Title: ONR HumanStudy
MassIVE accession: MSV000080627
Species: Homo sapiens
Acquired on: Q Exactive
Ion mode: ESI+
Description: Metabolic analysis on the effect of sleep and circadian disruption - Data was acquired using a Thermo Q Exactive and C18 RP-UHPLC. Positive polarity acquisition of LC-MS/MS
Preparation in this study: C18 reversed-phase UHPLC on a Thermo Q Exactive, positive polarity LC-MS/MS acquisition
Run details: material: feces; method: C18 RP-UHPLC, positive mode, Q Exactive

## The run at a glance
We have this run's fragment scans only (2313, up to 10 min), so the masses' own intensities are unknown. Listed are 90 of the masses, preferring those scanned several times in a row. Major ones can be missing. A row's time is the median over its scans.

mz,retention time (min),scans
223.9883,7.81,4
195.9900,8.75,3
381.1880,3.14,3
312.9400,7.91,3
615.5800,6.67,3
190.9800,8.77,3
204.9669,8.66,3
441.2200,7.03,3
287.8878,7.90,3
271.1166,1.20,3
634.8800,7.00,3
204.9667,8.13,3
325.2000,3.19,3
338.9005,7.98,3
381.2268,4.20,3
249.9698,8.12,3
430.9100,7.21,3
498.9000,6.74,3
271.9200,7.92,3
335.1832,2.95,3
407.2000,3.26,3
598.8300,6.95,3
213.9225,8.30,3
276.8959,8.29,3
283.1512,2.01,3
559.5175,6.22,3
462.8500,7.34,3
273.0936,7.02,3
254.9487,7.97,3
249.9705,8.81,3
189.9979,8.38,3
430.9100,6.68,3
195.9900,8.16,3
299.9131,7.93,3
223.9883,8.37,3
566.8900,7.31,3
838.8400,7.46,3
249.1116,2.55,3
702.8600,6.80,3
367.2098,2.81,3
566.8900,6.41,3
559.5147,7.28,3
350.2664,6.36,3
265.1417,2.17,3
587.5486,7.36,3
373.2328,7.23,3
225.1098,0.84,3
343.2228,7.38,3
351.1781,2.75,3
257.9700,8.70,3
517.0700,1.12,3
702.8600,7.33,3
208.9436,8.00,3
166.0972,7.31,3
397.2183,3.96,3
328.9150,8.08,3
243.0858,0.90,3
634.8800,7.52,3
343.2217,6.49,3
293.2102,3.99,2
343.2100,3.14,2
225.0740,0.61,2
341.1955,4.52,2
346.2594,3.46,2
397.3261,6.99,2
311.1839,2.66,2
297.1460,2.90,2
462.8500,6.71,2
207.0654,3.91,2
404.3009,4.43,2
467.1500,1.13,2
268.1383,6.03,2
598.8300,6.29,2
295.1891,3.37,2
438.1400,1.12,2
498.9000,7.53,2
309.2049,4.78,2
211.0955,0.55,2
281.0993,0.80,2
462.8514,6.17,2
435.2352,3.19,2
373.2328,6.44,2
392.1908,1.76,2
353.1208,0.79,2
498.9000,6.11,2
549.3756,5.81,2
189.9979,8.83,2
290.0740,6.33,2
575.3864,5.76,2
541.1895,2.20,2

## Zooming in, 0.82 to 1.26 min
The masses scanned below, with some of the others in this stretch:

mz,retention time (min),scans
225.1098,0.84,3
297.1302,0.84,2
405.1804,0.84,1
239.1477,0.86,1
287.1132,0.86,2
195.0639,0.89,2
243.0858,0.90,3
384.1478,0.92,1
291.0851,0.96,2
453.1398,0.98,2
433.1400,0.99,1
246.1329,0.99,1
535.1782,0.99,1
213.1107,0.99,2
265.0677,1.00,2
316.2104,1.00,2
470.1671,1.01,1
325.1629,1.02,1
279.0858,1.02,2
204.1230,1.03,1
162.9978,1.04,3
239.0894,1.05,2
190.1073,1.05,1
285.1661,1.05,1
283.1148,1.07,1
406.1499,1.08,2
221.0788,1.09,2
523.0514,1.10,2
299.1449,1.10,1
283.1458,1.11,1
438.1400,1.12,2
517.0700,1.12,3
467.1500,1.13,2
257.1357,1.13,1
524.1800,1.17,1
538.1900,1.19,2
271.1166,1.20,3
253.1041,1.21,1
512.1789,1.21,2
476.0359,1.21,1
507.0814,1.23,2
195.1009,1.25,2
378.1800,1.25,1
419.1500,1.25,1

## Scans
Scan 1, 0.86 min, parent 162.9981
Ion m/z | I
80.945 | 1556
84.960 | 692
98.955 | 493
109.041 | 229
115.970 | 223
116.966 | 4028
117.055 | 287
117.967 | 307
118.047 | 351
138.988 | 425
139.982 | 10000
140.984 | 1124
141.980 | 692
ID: Reads as inorganic or metal-containing ion.

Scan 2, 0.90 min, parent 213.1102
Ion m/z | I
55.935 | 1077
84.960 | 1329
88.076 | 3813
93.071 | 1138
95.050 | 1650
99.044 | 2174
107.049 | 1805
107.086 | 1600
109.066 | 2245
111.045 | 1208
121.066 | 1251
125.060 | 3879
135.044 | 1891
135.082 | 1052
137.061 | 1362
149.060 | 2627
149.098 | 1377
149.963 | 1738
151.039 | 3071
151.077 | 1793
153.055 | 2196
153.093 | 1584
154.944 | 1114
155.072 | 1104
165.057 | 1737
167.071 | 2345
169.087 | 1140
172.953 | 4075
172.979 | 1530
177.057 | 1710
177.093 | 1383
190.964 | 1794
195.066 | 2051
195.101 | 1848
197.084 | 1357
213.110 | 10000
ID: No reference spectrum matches. Formula: undetermined. By mass alone: 88.076 C4H10NO+.

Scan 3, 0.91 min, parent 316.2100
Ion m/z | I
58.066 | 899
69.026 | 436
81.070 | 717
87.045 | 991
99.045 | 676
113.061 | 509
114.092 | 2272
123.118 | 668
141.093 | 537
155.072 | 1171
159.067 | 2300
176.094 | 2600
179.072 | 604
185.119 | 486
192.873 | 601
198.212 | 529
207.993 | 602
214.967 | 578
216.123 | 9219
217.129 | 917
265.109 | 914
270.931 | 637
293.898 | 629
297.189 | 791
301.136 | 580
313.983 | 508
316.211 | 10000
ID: Best ion formula, uncertain: C16H30NO5+. A better scan would help confirm this.
Peaks: 58.066 C3H8N+ | 81.070 C6H9+ | 87.045 C4H7O2+ | 99.045 C5H7O2+ | 113.061 C6H9O2+ | 114.092 C6H12NO+ | 123.118 C9H15+ | 155.072 C8H11O3+ | 185.119 C10H17O3+ | 216.123 C10H18NO4+ | 316.211 C16H30NO5+ (precursor)
Ranked candidates for C16H29NO5 [M+H]+: COC(=O)CCC(=O)OCCN1C(C)(C)CC(O)CC1(C)C, p=0.24 | C=C(CC(=O)OC)OOCCN1C(C)(C)CC(O)CC1(C)C, p=0.16 | something else, p=0.60

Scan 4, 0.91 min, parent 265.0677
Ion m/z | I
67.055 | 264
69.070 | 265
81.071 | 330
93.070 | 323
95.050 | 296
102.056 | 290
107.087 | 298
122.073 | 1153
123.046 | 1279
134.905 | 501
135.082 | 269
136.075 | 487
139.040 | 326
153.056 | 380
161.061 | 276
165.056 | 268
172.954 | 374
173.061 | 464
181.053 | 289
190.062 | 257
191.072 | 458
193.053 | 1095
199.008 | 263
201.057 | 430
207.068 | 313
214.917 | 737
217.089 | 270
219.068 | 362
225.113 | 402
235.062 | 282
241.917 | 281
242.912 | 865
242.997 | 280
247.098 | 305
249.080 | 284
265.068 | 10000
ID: Best ion formula, uncertain: C11H14NaO6+. This ion alone may not settle the call.

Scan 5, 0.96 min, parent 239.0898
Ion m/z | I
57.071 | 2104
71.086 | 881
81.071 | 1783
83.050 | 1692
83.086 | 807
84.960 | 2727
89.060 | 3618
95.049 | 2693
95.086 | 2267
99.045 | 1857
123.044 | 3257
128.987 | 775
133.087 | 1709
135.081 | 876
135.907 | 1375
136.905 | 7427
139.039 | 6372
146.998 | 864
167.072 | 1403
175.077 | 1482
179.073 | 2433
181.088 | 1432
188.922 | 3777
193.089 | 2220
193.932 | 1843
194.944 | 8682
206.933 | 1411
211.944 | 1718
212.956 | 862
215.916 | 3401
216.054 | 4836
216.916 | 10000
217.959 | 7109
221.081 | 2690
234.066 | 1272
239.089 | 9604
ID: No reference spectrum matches. Formula: undetermined. By mass alone: 99.045 C5H7O2+, 95.086 C7H11+, 89.060 C4H9O2+, 83.086 C6H11+, 83.050 C5H7O+, 81.071 C6H9+, 71.086 C5H11+, 57.071 C4H9+. Commonly read as 89.060 (polyethylene glycol unit), though other structures fit.

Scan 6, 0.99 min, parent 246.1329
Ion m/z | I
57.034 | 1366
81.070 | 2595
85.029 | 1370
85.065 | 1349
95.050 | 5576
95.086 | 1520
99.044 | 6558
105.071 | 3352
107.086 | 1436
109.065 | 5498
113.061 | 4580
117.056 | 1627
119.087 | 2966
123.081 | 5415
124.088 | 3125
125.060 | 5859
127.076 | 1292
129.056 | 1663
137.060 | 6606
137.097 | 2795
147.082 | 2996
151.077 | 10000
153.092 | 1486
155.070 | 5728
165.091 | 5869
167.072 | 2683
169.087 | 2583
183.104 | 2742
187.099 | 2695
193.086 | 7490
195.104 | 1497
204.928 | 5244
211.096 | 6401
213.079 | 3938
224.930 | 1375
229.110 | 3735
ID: Likely formula C11H16O5 ([M+NH4]+, ion C11H20NO5+).
Peaks: 57.034 C3H5O+ | 81.070 C6H9+ | 85.029 C4H5O2+ | 85.065 C5H9O+ | 95.050 C6H7O+ | 95.086 C7H11+ | 99.044 C5H7O2+ | 105.071 C8H9+ | 107.086 C8H11+ | 109.065 C7H9O+ | 113.061 C6H9O2+ | 117.056 C5H9O3+ | 119.087 C9H11+ | 125.060 C7H9O2+ | 127.076 C7H11O2+ | 129.056 C6H9O3+ | 137.060 C8H9O2+ | 137.097 C9H13O+ | 155.070 C8H11O3+ loss of C3H9NO2 | 165.091 C10H13O2+ | 193.086 C11H13O3+ loss of 2 H2O + NH3 | 211.096 C11H15O4+ loss of H2O + NH3

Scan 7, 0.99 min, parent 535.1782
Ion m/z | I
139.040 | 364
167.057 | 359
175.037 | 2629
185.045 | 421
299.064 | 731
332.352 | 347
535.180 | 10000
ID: Best ion formula, uncertain: C24H32NaO12+. A better scan would help confirm this.
Peaks: 175.037 C8H8NaO3+ | 185.045 C8H9O5+ | 535.180 C24H32NaO12+ (precursor)

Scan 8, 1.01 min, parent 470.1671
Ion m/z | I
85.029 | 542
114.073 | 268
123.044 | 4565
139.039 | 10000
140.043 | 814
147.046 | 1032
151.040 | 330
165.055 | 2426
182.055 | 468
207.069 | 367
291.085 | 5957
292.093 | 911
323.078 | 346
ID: [M+NH4]+ of C21H24O11; a weak lead is Catechin 7-O-glucopyranoside, OCC1OC(Oc2cc(O)c3c(c2)OC(c2ccc(O)c(O)c2)C(O)C3)C(O)C(O)C1O or something close to it. Likely class: Flavonoids.
Peaks: 85.029 C4H5O2+ | 123.044 C7H7O2+ | 139.039 C7H7O3+ | 165.055 C9H9O3+ | 291.085 C15H15O6+
Ranked candidates for C21H24O11 [M+NH4]+: Catechin 7-O-glucopyranoside, OCC1OC(Oc2cc(O)c3c(c2)OC(c2ccc(O)c(O)c2)C(O)C3)C(O)C(O)C1O, p=0.38 | Catechin 3-O-glucose, OCC1OC(OC2Cc3c(O)cc(O)cc3OC2c2ccc(O)c(O)c2)C(O)C(O)C1O, p=0.11 | Catechin-5-O-glucoside, OCC1OC(Oc2cc(O)cc3c2CC(O)C(c2ccc(O)c(O)c2)O3)C(O)C(O)C1O, p=0.10 | Catechin 3'-glucoside, OCC1OC(Oc2cc(C3Oc4cc(O)cc(O)c4CC3O)ccc2O)C(O)C(O)C1O, p=0.04 | Catechin 4'-O-glucopyranoside, OCC1OC(Oc2ccc(C3Oc4cc(O)cc(O)c4CC3O)cc2O)C(O)C(O)C1O, p=0.04 | something else, p=0.33

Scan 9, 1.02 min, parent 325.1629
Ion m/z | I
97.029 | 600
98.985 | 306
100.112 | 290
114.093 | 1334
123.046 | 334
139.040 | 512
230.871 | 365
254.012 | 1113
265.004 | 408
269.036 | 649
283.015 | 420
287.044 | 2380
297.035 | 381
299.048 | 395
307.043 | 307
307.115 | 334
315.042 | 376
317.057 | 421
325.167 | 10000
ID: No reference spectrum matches. Formula: undetermined. By mass alone: 114.093 C6H12NO+, 100.112 C6H14N+, 97.029 C5H5O2+.

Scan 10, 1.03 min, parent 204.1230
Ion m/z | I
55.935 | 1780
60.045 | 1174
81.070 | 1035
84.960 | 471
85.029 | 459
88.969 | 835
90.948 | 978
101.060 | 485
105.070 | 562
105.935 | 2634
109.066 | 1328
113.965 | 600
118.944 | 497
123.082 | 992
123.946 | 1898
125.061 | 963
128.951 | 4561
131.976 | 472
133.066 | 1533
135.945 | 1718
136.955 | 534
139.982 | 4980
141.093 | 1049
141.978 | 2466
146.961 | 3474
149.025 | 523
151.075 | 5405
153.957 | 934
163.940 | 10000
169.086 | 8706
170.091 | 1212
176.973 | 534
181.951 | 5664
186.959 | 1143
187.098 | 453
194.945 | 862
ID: Likely formula C9H14O4 ([M+NH4]+, ion C9H18NO4+). Some main peaks are unassigned, so the spectrum may be mixed.

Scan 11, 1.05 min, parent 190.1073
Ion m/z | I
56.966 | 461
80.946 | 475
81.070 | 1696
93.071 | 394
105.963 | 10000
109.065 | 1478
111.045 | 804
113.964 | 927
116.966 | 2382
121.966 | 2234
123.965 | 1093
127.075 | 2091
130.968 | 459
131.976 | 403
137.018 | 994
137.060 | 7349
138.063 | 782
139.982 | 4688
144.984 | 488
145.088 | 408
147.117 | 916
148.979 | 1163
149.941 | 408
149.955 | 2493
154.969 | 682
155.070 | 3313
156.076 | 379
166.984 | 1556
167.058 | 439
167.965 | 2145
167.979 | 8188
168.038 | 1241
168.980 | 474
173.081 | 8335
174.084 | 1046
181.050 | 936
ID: Ion formula C8H16NO4+; adduct and structure open. A better scan would help confirm this. Some main peaks are unassigned, so the spectrum may be mixed.

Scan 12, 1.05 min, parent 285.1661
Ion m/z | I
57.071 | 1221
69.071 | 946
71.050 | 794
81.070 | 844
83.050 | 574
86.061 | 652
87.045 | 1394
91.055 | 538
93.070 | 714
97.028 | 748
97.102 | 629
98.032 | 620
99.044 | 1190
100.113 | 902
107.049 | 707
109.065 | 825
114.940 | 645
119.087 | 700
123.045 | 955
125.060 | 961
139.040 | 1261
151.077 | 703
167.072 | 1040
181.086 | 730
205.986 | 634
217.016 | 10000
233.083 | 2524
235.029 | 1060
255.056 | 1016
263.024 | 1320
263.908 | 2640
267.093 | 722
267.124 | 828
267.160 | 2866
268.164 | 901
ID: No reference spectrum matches. Formula: undetermined. By mass alone: 119.087 C9H11+, 100.113 C6H14N+, 97.102 C7H13+, 93.070 C7H9+, 91.055 C7H7+, 87.045 C4H7O2+, 86.061 C4H8NO+, 83.050 C5H7O+, 81.070 C6H9+, 69.071 C5H9+, 57.071 C4H9+.

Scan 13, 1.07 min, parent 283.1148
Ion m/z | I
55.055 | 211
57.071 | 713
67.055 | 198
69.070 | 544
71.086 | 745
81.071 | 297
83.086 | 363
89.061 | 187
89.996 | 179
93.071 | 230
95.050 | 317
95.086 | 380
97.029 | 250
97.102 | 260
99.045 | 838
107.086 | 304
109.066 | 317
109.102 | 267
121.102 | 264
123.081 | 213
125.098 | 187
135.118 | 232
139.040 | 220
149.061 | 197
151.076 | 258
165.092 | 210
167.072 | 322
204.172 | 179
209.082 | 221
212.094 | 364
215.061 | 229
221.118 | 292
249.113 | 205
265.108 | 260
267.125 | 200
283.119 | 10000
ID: Best ion formula, uncertain: C14H19O6+. The call may need more than this one scan.
Peaks: 55.055 C4H7+ | 57.071 C4H9+ | 67.055 C5H7+ | 69.070 C5H9+ | 71.086 C5H11+ | 81.071 C6H9+ | 83.086 C6H11+ | 89.061 C4H9O2+ | 93.071 C7H9+ | 95.050 C6H7O+ | 95.086 C7H11+ | 97.029 C5H5O2+ | 97.102 C7H13+ | 99.045 C5H7O2+ | 107.086 C8H11+ | 109.066 C7H9O+ | 109.102 C8H13+ | 121.102 C9H13+ | 135.118 C10H15+ | 139.040 C7H7O3+ | 151.076 C9H11O2+ | 165.092 C10H13O2+ | 167.072 C9H11O3+ | 209.082 C11H13O4+ loss of C3H6O2 | 221.118 C13H17O3+ loss of CH2O3 | 265.108 C14H17O5+ loss of H2O | 283.119 C14H19O6+ (precursor)

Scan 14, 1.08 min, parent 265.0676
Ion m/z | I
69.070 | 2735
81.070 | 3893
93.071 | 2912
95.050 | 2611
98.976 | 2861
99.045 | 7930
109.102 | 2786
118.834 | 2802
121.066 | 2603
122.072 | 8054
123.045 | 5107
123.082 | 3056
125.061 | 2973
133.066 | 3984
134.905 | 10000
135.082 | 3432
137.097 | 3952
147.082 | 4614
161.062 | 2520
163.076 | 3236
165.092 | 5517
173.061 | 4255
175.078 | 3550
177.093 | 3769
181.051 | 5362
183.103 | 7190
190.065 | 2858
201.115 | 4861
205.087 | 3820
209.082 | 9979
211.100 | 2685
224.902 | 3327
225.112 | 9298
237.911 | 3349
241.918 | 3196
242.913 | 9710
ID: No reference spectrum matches. Formula: undetermined. By mass alone: 137.097 C9H13O+, 125.061 C7H9O2+, 121.066 C8H9O+, 109.102 C8H13+, 93.071 C7H9+, 81.070 C6H9+, 69.070 C5H9+.

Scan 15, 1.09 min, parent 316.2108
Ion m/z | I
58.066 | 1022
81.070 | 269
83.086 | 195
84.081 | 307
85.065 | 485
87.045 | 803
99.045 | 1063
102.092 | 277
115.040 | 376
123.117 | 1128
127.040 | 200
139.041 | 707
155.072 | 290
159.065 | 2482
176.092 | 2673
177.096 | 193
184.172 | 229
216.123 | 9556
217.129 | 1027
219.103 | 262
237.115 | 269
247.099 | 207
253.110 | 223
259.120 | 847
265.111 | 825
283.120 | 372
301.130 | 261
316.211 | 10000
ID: [M+H]+ of C16H29NO5; best candidate, uncertain: COC(=O)CCC(=O)OCCN1C(C)(C)CC(O)CC1(C)C.
Peaks: 58.066 C3H8N+ | 85.065 C5H9O+ | 87.045 C4H7O2+ | 99.045 C5H7O2+ | 123.117 C9H15+ | 159.065 C7H11O4+ | 176.092 C7H14NO4+ | 216.123 C10H18NO4+ | 316.211 C16H30NO5+ (precursor)
Ranked candidates for C16H29NO5 [M+H]+: COC(=O)CCC(=O)OCCN1C(C)(C)CC(O)CC1(C)C, p=0.62 | C=C(CC(=O)OC)OOCCN1C(C)(C)CC(O)CC1(C)C, p=0.06 | COC(=O)CCC(=O)OCCN1C(C)(C)CCC(O)C1(C)C, p=0.03 | something else, p=0.29

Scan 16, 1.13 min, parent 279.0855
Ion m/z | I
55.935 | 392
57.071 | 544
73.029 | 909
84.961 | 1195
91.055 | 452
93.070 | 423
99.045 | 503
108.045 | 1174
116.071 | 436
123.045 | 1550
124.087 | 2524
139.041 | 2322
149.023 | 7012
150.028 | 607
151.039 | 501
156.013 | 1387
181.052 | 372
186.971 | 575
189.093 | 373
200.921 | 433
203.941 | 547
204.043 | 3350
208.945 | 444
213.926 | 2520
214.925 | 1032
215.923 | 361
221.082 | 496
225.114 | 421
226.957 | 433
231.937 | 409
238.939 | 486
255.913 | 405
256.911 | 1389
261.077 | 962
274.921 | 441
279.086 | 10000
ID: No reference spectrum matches. Formula: undetermined. By mass alone: 116.071 C5H10NO2+, 108.045 C6H6NO+, 93.070 C7H9+, 91.055 C7H7+, 73.029 C3H5O2+, 57.071 C4H9+.

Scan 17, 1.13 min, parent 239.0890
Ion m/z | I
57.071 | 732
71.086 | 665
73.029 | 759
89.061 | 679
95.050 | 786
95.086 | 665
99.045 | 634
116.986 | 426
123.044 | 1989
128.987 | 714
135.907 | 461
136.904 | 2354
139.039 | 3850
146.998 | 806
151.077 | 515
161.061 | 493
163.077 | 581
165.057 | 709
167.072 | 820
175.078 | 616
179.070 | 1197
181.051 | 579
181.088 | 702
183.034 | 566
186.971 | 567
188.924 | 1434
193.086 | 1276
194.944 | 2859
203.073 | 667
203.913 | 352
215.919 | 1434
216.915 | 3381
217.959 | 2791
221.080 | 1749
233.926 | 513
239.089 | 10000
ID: Best ion formula, uncertain: C10H16NaO5+. This ion alone may not settle the call.

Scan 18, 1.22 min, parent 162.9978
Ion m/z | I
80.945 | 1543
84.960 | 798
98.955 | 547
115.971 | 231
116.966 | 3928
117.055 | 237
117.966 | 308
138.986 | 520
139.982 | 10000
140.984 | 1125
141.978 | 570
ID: Reads as inorganic or metal-containing ion.

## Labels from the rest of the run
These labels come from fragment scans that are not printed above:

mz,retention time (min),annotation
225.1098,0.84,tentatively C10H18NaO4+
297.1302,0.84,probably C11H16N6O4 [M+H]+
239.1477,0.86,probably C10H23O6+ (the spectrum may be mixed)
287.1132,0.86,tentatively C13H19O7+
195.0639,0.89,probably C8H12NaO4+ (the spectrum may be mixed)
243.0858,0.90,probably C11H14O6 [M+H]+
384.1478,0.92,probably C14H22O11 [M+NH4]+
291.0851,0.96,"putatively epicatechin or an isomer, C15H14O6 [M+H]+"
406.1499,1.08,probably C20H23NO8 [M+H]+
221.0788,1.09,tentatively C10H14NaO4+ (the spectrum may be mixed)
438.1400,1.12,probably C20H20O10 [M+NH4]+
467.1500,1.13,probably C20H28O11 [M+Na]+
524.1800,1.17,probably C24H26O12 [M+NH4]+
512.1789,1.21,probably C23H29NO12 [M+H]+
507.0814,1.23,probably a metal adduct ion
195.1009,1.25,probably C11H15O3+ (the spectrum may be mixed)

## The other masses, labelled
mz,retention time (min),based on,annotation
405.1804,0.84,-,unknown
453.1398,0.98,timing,probably [M+H]+ of the molecule that gives 470.1671 (tentatively Catechin 7-O-glucopyranoside or an isomer)
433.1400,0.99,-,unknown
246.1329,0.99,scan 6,probably C11H16O5 [M+NH4]+
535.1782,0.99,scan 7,tentatively C24H32NaO12+
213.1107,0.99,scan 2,unknown
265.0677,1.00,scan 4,tentatively C11H14NaO6+
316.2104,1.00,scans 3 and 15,"tentatively COC(=O)CCC(=O)OCCN1C(C)(C)CC(O)CC1(C)C, C16H29NO5 [M+H]+, usually a lab contaminant"
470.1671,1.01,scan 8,"tentatively Catechin 7-O-glucopyranoside or an isomer, C21H24O11 [M+NH4]+"
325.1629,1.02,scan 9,unknown
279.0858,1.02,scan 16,unknown
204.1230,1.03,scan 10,probably C9H14O4 [M+NH4]+ (the spectrum may be mixed)
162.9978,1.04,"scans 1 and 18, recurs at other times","probably an inorganic or metal-containing ion (perhaps background, or a peak's tail)"
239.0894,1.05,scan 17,tentatively C10H16NaO5+
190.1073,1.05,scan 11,probably C8H16NO4+ (the spectrum may be mixed)
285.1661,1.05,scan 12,unknown
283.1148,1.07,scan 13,tentatively C14H19O6+
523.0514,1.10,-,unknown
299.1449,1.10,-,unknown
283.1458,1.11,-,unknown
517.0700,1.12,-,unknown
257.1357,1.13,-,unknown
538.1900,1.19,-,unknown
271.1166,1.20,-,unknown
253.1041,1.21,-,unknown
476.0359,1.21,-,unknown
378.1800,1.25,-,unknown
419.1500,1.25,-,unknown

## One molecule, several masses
- At 1.01 min, 2 masses probably come from one molecule, tentatively Catechin 7-O-glucopyranoside or an isomer (C21H24O11): 470.1671 [M+NH4]+ and 453.1398 [M+H]+.